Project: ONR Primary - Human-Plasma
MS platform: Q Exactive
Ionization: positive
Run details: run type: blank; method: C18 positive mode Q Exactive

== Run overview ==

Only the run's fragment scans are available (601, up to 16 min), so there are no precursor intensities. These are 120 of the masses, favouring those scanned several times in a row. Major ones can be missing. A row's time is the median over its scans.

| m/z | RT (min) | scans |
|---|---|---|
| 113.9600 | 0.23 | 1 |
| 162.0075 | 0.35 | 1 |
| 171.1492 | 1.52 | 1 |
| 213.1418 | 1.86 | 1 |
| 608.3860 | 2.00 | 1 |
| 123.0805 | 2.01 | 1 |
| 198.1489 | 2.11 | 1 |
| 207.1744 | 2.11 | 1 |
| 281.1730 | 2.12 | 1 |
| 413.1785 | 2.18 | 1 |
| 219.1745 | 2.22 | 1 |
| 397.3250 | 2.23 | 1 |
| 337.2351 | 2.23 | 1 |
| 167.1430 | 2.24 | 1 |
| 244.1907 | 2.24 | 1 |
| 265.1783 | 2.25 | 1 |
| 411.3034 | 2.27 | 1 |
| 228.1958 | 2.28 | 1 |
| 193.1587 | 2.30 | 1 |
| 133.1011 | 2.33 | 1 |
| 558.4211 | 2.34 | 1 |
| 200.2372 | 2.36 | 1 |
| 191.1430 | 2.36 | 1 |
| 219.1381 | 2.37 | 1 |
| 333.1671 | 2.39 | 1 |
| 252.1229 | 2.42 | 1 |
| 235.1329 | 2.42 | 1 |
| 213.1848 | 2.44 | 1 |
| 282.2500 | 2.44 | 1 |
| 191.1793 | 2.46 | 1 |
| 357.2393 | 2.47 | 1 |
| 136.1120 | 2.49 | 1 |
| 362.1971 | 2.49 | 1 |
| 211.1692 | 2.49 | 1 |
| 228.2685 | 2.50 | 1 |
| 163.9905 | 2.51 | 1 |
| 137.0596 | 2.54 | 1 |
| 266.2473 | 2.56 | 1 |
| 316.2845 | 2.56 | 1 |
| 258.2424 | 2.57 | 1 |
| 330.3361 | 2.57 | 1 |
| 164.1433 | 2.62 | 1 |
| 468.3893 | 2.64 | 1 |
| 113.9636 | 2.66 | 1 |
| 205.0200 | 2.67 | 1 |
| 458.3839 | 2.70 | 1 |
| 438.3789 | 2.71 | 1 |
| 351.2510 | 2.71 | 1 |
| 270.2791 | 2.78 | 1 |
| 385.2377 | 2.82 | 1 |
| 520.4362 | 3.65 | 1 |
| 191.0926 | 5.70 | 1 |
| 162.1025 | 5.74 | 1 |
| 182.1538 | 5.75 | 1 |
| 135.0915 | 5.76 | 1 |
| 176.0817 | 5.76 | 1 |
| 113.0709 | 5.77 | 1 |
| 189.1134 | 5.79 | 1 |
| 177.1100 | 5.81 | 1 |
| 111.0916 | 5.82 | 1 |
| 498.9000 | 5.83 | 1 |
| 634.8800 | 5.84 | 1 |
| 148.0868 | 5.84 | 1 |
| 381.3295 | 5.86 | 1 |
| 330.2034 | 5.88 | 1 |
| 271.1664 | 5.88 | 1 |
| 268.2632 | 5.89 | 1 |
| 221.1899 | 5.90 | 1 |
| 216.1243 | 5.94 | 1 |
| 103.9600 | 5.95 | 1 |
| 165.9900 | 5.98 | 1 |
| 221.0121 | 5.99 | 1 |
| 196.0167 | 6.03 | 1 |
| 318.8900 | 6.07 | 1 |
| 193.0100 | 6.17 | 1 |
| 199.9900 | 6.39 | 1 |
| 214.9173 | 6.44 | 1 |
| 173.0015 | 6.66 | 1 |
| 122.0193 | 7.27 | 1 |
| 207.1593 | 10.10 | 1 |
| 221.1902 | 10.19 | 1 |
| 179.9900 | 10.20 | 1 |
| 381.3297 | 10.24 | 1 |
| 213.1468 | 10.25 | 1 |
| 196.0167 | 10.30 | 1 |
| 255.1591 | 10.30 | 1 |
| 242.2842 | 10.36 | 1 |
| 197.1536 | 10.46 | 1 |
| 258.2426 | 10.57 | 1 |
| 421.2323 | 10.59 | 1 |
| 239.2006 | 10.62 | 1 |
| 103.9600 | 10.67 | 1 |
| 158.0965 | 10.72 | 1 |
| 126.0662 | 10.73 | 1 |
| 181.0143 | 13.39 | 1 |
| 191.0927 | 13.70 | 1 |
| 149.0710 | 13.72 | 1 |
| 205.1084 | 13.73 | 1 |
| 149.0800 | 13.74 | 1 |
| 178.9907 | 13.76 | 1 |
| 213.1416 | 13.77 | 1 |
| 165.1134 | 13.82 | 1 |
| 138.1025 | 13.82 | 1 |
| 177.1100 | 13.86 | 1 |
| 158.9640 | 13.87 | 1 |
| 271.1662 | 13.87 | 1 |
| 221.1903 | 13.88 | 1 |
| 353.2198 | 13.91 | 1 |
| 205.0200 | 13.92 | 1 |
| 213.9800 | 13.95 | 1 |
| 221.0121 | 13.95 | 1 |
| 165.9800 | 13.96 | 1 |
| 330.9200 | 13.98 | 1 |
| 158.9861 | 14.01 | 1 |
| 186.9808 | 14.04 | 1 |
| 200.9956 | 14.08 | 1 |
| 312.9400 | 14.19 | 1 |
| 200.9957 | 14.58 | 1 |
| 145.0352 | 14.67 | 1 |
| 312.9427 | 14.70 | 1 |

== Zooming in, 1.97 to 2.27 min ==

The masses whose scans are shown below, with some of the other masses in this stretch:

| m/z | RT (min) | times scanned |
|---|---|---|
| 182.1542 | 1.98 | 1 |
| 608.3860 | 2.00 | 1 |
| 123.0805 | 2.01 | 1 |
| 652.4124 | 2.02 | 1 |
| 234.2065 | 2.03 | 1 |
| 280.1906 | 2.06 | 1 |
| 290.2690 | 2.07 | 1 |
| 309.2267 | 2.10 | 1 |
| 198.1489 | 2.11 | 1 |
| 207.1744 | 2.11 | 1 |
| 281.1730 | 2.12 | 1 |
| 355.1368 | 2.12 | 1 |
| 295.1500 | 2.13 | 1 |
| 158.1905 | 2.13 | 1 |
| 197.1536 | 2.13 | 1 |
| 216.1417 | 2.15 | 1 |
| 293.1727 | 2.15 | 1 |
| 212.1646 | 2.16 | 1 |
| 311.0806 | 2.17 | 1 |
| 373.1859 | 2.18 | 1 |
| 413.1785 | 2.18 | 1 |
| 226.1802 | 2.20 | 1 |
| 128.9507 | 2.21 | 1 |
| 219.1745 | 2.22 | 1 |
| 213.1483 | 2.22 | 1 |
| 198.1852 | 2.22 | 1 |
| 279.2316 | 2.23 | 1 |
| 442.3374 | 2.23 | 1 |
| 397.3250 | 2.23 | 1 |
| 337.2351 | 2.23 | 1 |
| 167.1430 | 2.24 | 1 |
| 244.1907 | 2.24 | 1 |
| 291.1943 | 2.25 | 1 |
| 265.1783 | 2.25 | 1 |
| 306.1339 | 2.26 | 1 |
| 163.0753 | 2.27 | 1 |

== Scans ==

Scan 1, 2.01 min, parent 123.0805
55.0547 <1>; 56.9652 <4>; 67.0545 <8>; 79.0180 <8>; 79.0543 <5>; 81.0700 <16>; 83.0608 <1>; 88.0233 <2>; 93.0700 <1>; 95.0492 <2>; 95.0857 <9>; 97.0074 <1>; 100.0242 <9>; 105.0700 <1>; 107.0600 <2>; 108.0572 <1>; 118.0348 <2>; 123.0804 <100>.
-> Ion C8H11O+, likely [M+H]+ of C8H10O; structure open. Confidence 0.96.
Chance of each structure for C8H10O [M+H]+:
4-Ethylphenol, CCc1ccc(O)cc1: 13%
1-Phenylethanol, CC(O)c1ccccc1: 5%
2-Methylbenzyl alcohol, Cc1ccccc1CO: 4%
2,6-Xylenol, Cc1cccc(C)c1O: 3%
other: 75%
Fragment ions:
55.0547 = C4H7+ (loss of C4H4O)
67.0545 = C5H7+ (loss of C3H4O)
79.0180 = C5H3O+ (loss of C3H8)
79.0543 = C6H7+ (loss of C2H4O)
81.0700 = C6H9+ (loss of C2H2O)
93.0700 = C7H9+ (loss of CH2O)
95.0492 = C6H7O+ (loss of C2H4)
95.0857 = C7H11+ (loss of CO)
105.0700 = C8H9+ (loss of H2O)
123.0804 = C8H11O+ (precursor)

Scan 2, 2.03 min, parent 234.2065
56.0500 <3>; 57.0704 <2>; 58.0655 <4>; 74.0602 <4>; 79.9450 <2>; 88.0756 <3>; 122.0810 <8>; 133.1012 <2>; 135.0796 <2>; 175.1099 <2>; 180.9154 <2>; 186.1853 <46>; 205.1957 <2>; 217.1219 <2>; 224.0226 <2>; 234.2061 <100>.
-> Tentatively N,N-bis(2-hydroxyethyl)octan-1-amine oxide, CCCCCCCC[N+]([O-])(CCO)CCO or a related isomer (C12H27NO3, [M+H]+). Confidence 0.51. Class: Organonitrogen compounds.
Chance of each structure for C12H27NO3 [M+H]+:
N,N-bis(2-hydroxyethyl)octan-1-amine oxide, CCCCCCCC[N+]([O-])(CCO)CCO: 32%
CCCCC(CC)C[N+]([O-])(CCO)CCO (in silico): 3%
other: 65%
Fragment ions:
56.0500 = C3H6N+
58.0655 = C3H8N+
74.0602 = C3H8NO+
88.0756 = C4H10NO+
122.0810 = C4H12NO3+
186.1853 = C11H24NO+ (loss of CH4O2)
234.2061 = C12H28NO3+ (precursor)

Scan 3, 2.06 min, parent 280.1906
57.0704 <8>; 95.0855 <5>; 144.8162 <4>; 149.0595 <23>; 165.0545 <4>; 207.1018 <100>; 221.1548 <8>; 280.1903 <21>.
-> Ion formula C16H26NO3+; adduct and structure open. Confidence 1.00.
Fragment ions:
57.0704 = C4H9+
95.0855 = C7H11+
149.0595 = C9H9O2+
165.0545 = C9H9O3+
207.1018 = C12H15O3+ (loss of C4H11N)
280.1903 = C16H26NO3+ (precursor)

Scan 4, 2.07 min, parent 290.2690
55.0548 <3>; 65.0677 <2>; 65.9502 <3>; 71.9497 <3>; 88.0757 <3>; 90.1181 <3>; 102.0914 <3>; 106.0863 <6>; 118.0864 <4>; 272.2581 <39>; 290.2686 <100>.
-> Ion C16H36NO3+, likely [M+H]+ of C16H35NO3; structure open. Confidence 0.94. Class: Organonitrogen compounds.
Chance of each structure for C16H35NO3 [M+H]+:
1-[bis(2-hydroxyethyl)amino]dodecan-2-ol, CCCCCCCCCCC(O)CN(CCO)CCO: 14%
other: 86%
Fragment ions:
55.0548 = C4H7+
88.0757 = C4H10NO+
102.0914 = C5H12NO+
106.0863 = C4H12NO2+
118.0864 = C5H12NO2+
272.2581 = C16H34NO2+ (loss of H2O)
290.2686 = C16H36NO3+ (precursor)

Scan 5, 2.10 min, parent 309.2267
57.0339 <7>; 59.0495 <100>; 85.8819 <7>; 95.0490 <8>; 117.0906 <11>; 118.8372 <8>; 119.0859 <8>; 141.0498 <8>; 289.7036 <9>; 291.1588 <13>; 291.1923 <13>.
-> Ion C15H33O6+, likely [M+H]+ of C15H32O6; structure open. Confidence 0.94. Class: Organooxygen compounds.
Chance of each structure for C15H32O6 [M+H]+:
PPG (5), CC(O)COC(C)COC(C)COC(C)COC(C)CO: 28%
CC(O)COCC(C)OC(C)COCC(C)OC(C)CO: 8%
CC(O)COC(C)COCC(C)OCC(C)OCC(C)O: 4%
OCCCOCCCOCCCOCCCOCCCO: 3%
other: 57%
Fragment ions:
57.0339 = C3H5O+
59.0495 = C3H7O+
95.0490 = C6H7O+
117.0906 = C6H13O2+
119.0859 = C9H11+

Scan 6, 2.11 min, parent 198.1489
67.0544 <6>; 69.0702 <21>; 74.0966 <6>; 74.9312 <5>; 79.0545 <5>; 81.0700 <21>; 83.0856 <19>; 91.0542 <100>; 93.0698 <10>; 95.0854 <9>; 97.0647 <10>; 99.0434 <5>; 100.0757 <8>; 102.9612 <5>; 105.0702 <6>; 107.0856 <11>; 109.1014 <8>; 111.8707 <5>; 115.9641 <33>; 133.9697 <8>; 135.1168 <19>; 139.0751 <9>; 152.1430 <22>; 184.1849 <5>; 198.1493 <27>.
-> Ion formula C11H20NO2+; adduct and structure open. Confidence 0.96.
Fragment ions:
67.0544 = C5H7+
69.0702 = C5H9+
74.0966 = C4H12N+
79.0545 = C6H7+
81.0700 = C6H9+
83.0856 = C6H11+
91.0542 = C7H7+
93.0698 = C7H9+
95.0854 = C7H11+
97.0647 = C6H9O+
99.0434 = C5H7O2+ (loss of C6H13N)
100.0757 = C5H10NO+ (loss of C6H10O)
105.0702 = C8H9+
107.0856 = C8H11+ (loss of C3H9NO2)
109.1014 = C8H13+ (loss of C3H7NO2)
135.1168 = C10H15+ (loss of CH5NO2)
139.0751 = C8H11O2+ (loss of C3H9N)
152.1430 = C10H18N+ (loss of CH2O2)
198.1493 = C11H20NO2+ (precursor)

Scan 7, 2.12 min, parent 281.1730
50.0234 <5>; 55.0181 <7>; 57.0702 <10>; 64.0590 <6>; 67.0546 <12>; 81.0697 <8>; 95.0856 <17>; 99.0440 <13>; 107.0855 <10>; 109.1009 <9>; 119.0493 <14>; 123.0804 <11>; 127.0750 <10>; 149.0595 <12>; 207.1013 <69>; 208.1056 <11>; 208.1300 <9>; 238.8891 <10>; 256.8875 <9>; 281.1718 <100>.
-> Ranked ion formulas (unconfirmed): C10H26N4O3P+ 0.21.

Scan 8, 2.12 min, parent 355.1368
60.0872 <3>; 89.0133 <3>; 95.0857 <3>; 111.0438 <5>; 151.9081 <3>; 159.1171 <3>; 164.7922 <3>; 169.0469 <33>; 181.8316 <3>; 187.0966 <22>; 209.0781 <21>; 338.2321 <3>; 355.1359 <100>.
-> Ion C15H24NaO8+, likely [M+Na]+ of C15H24O8; structure open. Confidence 0.96.
Chance of each structure for C15H24O8 [M+Na]+:
6-[2-(5-carboxypentanoyloxy)propoxy]-6-oxohexanoic acid, CC(COC(=O)CCCCC(=O)O)OC(=O)CCCCC(=O)O: 50%
6-[3-(5-carboxypentanoyloxy)propoxy]-6-oxohexanoic acid, O=C(O)CCCCC(=O)OCCCOC(=O)CCCCC(=O)O: 8%
6-[1-(5-carboxypentanoyloxy)propoxy]-6-oxohexanoic acid, CCC(OC(=O)CCCCC(=O)O)OC(=O)CCCCC(=O)O: 4%
other: 38%
Fragment ions:
95.0857 = C7H11+
111.0438 = C6H7O2+
159.1171 = C12H15+
169.0469 = C6H10NaO4+
187.0966 = C9H15O4+
209.0781 = C9H14NaO4+
355.1359 = C15H24NaO8+ (precursor)

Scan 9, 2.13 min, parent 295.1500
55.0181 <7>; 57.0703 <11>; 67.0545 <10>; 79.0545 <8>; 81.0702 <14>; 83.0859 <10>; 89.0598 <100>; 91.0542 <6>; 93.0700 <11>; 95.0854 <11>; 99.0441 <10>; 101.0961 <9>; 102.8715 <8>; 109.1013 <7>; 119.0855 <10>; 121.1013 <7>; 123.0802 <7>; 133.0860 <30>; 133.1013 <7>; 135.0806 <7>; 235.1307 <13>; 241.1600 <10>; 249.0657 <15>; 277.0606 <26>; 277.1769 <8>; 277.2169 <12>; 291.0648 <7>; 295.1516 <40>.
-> Ranked ion formulas (unconfirmed): C11H23N2O7+ 0.16.

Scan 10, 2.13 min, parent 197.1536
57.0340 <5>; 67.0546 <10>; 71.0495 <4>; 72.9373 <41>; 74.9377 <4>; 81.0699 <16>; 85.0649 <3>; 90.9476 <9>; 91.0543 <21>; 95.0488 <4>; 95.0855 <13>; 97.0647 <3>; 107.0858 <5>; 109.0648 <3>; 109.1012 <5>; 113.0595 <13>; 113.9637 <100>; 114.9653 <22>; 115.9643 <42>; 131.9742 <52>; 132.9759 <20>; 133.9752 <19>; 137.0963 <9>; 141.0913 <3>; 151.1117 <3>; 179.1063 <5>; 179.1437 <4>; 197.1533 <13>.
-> Reads as inorganic or metal-containing ion. Confidence 0.80.

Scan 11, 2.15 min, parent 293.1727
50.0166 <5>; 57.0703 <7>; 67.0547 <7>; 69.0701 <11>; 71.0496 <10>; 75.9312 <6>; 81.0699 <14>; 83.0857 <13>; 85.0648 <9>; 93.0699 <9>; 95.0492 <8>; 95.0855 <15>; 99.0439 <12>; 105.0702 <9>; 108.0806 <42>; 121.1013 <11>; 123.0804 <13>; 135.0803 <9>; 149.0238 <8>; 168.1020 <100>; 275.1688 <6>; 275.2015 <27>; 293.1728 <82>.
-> Tentative composition C15H26NaO4+.

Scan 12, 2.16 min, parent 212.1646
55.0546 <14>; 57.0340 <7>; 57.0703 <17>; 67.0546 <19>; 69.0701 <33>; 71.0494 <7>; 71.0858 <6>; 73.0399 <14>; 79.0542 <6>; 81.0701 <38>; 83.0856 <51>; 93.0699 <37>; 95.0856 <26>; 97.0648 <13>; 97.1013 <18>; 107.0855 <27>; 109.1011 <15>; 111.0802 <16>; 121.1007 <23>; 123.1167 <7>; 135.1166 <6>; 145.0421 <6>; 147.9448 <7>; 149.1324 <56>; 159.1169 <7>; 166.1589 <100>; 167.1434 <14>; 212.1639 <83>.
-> Level 3: related to the [M+H-H2O]+ ion of Dodecanedioic acid, O=C(O)CCCCCCCCCCC(=O)O, with +HN -O (-0.9840 Da). Ion formula C12H22NO2+. Suggests O replaced by NH (such as acid to amide). Treat the relationship as a lead only.
Fragment ions:
55.0546 = C4H7+
57.0340 = C3H5O+
57.0703 = C4H9+
67.0546 = C5H7+
69.0701 = C5H9+
71.0494 = C4H7O+
71.0858 = C5H11+
79.0542 = C6H7+
81.0701 = C6H9+
83.0856 = C6H11+
93.0699 = C7H9+
95.0856 = C7H11+
97.0648 = C6H9O+
97.1013 = C7H13+
107.0855 = C8H11+
109.1011 = C8H13+
111.0802 = C7H11O+
121.1007 = C9H13+ (loss of C3H9NO2)
123.1167 = C9H15+ (loss of C3H7NO2)
135.1166 = C10H15+ (loss of C2H7NO2)
149.1324 = C11H17+ (loss of CH5NO2)
159.1169 = C12H15+ (loss of 2 H2O + NH3)
166.1589 = C11H20N+ (loss of CH2O2)
167.1434 = C11H19O+ (loss of CH3NO)
212.1639 = C12H22NO2+ (precursor)

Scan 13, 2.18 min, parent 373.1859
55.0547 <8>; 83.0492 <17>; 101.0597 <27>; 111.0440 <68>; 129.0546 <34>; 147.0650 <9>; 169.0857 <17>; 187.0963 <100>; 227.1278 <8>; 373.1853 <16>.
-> Ion formula C18H29O8+; adduct and structure open. Confidence 0.96.
Fragment ions:
55.0547 = C4H7+
83.0492 = C5H7O+
101.0597 = C5H9O2+
111.0440 = C6H7O2+
129.0546 = C6H9O3+
147.0650 = C6H11O4+
169.0857 = C9H13O3+
187.0963 = C9H15O4+
227.1278 = C12H19O4+
373.1853 = C18H29O8+ (precursor)

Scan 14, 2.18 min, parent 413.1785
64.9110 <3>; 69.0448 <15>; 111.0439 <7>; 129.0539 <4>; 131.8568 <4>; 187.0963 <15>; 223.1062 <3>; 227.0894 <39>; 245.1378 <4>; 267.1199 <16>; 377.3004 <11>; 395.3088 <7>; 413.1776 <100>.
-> Precursor loses C6H10O4 to 267.1199.

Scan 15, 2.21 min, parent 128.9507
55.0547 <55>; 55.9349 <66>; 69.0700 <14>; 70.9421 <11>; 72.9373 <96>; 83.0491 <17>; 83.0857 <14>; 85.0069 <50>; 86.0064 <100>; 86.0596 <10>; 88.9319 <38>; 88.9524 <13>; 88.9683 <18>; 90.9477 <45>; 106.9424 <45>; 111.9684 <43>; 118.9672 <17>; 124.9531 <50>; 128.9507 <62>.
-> Reads as inorganic or metal-containing ion. Confidence 0.80.

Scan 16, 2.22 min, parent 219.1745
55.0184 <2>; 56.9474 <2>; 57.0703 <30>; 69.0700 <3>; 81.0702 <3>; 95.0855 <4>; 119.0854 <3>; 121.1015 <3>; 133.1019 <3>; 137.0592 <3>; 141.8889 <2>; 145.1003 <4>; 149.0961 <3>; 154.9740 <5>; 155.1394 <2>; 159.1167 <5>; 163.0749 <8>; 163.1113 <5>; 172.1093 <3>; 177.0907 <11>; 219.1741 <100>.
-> Ion formula C15H23O+; adduct and structure open. Confidence 0.97.
Fragment ions:
55.0184 = C3H3O+
57.0703 = C4H9+
69.0700 = C5H9+
81.0702 = C6H9+
95.0855 = C7H11+
119.0854 = C9H11+
121.1015 = C9H13+ (loss of C6H10O)
133.1019 = C10H13+ (loss of C5H10O)
145.1003 = C11H13+ (loss of C4H10O)
149.0961 = C10H13O+ (loss of C5H10)
159.1167 = C12H15+ (loss of C3H8O)
163.1113 = C11H15O+ (loss of C4H8)
219.1741 = C15H23O+ (precursor)

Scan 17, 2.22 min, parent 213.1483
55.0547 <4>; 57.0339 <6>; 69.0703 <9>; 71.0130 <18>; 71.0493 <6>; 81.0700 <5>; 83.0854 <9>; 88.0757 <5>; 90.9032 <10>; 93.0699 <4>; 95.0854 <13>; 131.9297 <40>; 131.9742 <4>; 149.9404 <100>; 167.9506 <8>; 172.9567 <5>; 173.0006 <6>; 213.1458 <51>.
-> Reads as inorganic or metal-containing ion. Confidence 0.80.

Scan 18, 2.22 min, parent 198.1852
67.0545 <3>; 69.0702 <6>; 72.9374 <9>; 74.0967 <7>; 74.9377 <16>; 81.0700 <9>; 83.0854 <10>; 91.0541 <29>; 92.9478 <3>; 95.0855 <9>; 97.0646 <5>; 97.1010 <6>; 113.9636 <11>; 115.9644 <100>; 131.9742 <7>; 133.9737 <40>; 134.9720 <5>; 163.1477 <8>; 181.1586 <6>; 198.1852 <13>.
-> Tentative composition C12H24NO+. A better scan would help confirm this. Much of the strong signal is not assigned to this ion.

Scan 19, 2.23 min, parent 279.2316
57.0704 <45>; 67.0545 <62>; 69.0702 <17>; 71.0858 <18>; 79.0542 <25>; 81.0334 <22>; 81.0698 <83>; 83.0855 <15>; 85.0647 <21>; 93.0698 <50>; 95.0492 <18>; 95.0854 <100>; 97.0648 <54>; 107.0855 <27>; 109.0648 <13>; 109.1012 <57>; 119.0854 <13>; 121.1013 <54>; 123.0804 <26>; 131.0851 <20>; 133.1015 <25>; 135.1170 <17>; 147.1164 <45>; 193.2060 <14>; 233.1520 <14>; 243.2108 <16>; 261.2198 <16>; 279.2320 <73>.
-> Ion formula C18H31O2+; adduct and structure open. Confidence 1.00. Class: Fatty Acyls.
Fragment ions:
57.0704 = C4H9+
67.0545 = C5H7+
69.0702 = C5H9+
71.0858 = C5H11+
79.0542 = C6H7+
81.0334 = C5H5O+
81.0698 = C6H9+
83.0855 = C6H11+
85.0647 = C5H9O+
93.0698 = C7H9+
95.0492 = C6H7O+
95.0854 = C7H11+
97.0648 = C6H9O+
107.0855 = C8H11+
109.0648 = C7H9O+
109.1012 = C8H13+
119.0854 = C9H11+
121.1013 = C9H13+
123.0804 = C8H11O+
131.0851 = C10H11+
133.1015 = C10H13+
135.1170 = C10H15+
147.1164 = C11H15+
243.2108 = C18H27+ (loss of 2 H2O)
279.2320 = C18H31O2+ (precursor)

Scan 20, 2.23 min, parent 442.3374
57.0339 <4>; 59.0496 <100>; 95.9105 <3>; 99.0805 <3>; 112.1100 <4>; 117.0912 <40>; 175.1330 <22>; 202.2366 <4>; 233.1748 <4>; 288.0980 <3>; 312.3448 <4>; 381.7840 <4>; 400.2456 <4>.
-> Likely PPG (7), CC(O)COC(C)COC(C)COC(C)COC(C)COC(C)COC(C)CO (C21H44O8, [M+NH4]+). Confidence 0.84. Class: Organooxygen compounds.
Chance of each structure for C21H44O8 [M+NH4]+:
PPG (7), CC(O)COC(C)COC(C)COC(C)COC(C)COC(C)COC(C)CO: 84%
CC(O)COCC(C)OCC(C)OCC(C)OCC(C)OCC(C)OCC(C)O: 3%
other: 13%
Fragment ions:
57.0339 = C3H5O+
59.0496 = C3H7O+
117.0912 = C6H13O2+
175.1330 = C9H19O3+
233.1748 = C12H25O4+

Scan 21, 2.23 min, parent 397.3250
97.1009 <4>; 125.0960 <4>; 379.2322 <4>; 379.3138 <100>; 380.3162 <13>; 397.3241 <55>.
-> Ranked ion formulas (unconfirmed): C23H45N2OS+ 0.24. Precursor loses H2O to 379.3138.

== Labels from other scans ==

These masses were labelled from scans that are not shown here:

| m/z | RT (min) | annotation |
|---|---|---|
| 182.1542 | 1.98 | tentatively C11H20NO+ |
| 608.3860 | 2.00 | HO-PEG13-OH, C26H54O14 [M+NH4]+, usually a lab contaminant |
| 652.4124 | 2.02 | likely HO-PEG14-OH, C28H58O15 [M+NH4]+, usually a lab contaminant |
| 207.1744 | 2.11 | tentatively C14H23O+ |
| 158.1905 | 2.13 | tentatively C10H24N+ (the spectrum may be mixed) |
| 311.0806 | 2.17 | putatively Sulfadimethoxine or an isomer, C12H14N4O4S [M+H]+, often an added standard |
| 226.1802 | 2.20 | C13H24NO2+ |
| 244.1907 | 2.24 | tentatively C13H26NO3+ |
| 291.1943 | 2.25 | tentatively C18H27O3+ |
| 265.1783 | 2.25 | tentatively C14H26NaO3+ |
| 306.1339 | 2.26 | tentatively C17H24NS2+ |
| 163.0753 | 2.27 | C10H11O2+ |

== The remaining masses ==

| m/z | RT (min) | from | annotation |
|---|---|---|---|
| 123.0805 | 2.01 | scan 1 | probably C8H10O [M+H]+ |
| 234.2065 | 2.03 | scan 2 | tentatively N,N-bis(2-hydroxyethyl)octan-1-amine oxide or an isomer, C12H27NO3 [M+H]+, usually a lab contaminant |
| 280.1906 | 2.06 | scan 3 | C16H26NO3+ |
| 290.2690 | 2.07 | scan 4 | probably C16H35NO3 [M+H]+ |
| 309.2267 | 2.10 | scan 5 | probably C15H32O6 [M+H]+ |
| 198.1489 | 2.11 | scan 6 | C11H20NO2+ |
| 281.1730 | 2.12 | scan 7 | unassigned |
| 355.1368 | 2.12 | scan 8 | probably C15H24O8 [M+Na]+ |
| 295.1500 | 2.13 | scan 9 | unassigned |
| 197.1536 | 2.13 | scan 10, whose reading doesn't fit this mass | unassigned |
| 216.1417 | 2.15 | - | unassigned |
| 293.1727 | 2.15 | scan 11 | tentatively C15H26NaO4+ |
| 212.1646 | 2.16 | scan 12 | C12H22NO2+ |
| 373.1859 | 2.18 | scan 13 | C18H29O8+ |
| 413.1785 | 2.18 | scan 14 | unassigned |
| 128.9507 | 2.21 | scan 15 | probably an inorganic or metal-containing ion |
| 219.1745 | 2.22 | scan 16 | C15H23O+ |
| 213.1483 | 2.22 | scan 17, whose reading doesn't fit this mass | unassigned |
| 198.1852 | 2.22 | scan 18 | tentatively C12H24NO+ (the spectrum may be mixed) |
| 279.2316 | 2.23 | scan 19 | C18H31O2+ |
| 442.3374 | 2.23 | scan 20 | likely PPG (7), C21H44O8 [M+NH4]+, usually a lab contaminant |
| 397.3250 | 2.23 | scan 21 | unassigned |
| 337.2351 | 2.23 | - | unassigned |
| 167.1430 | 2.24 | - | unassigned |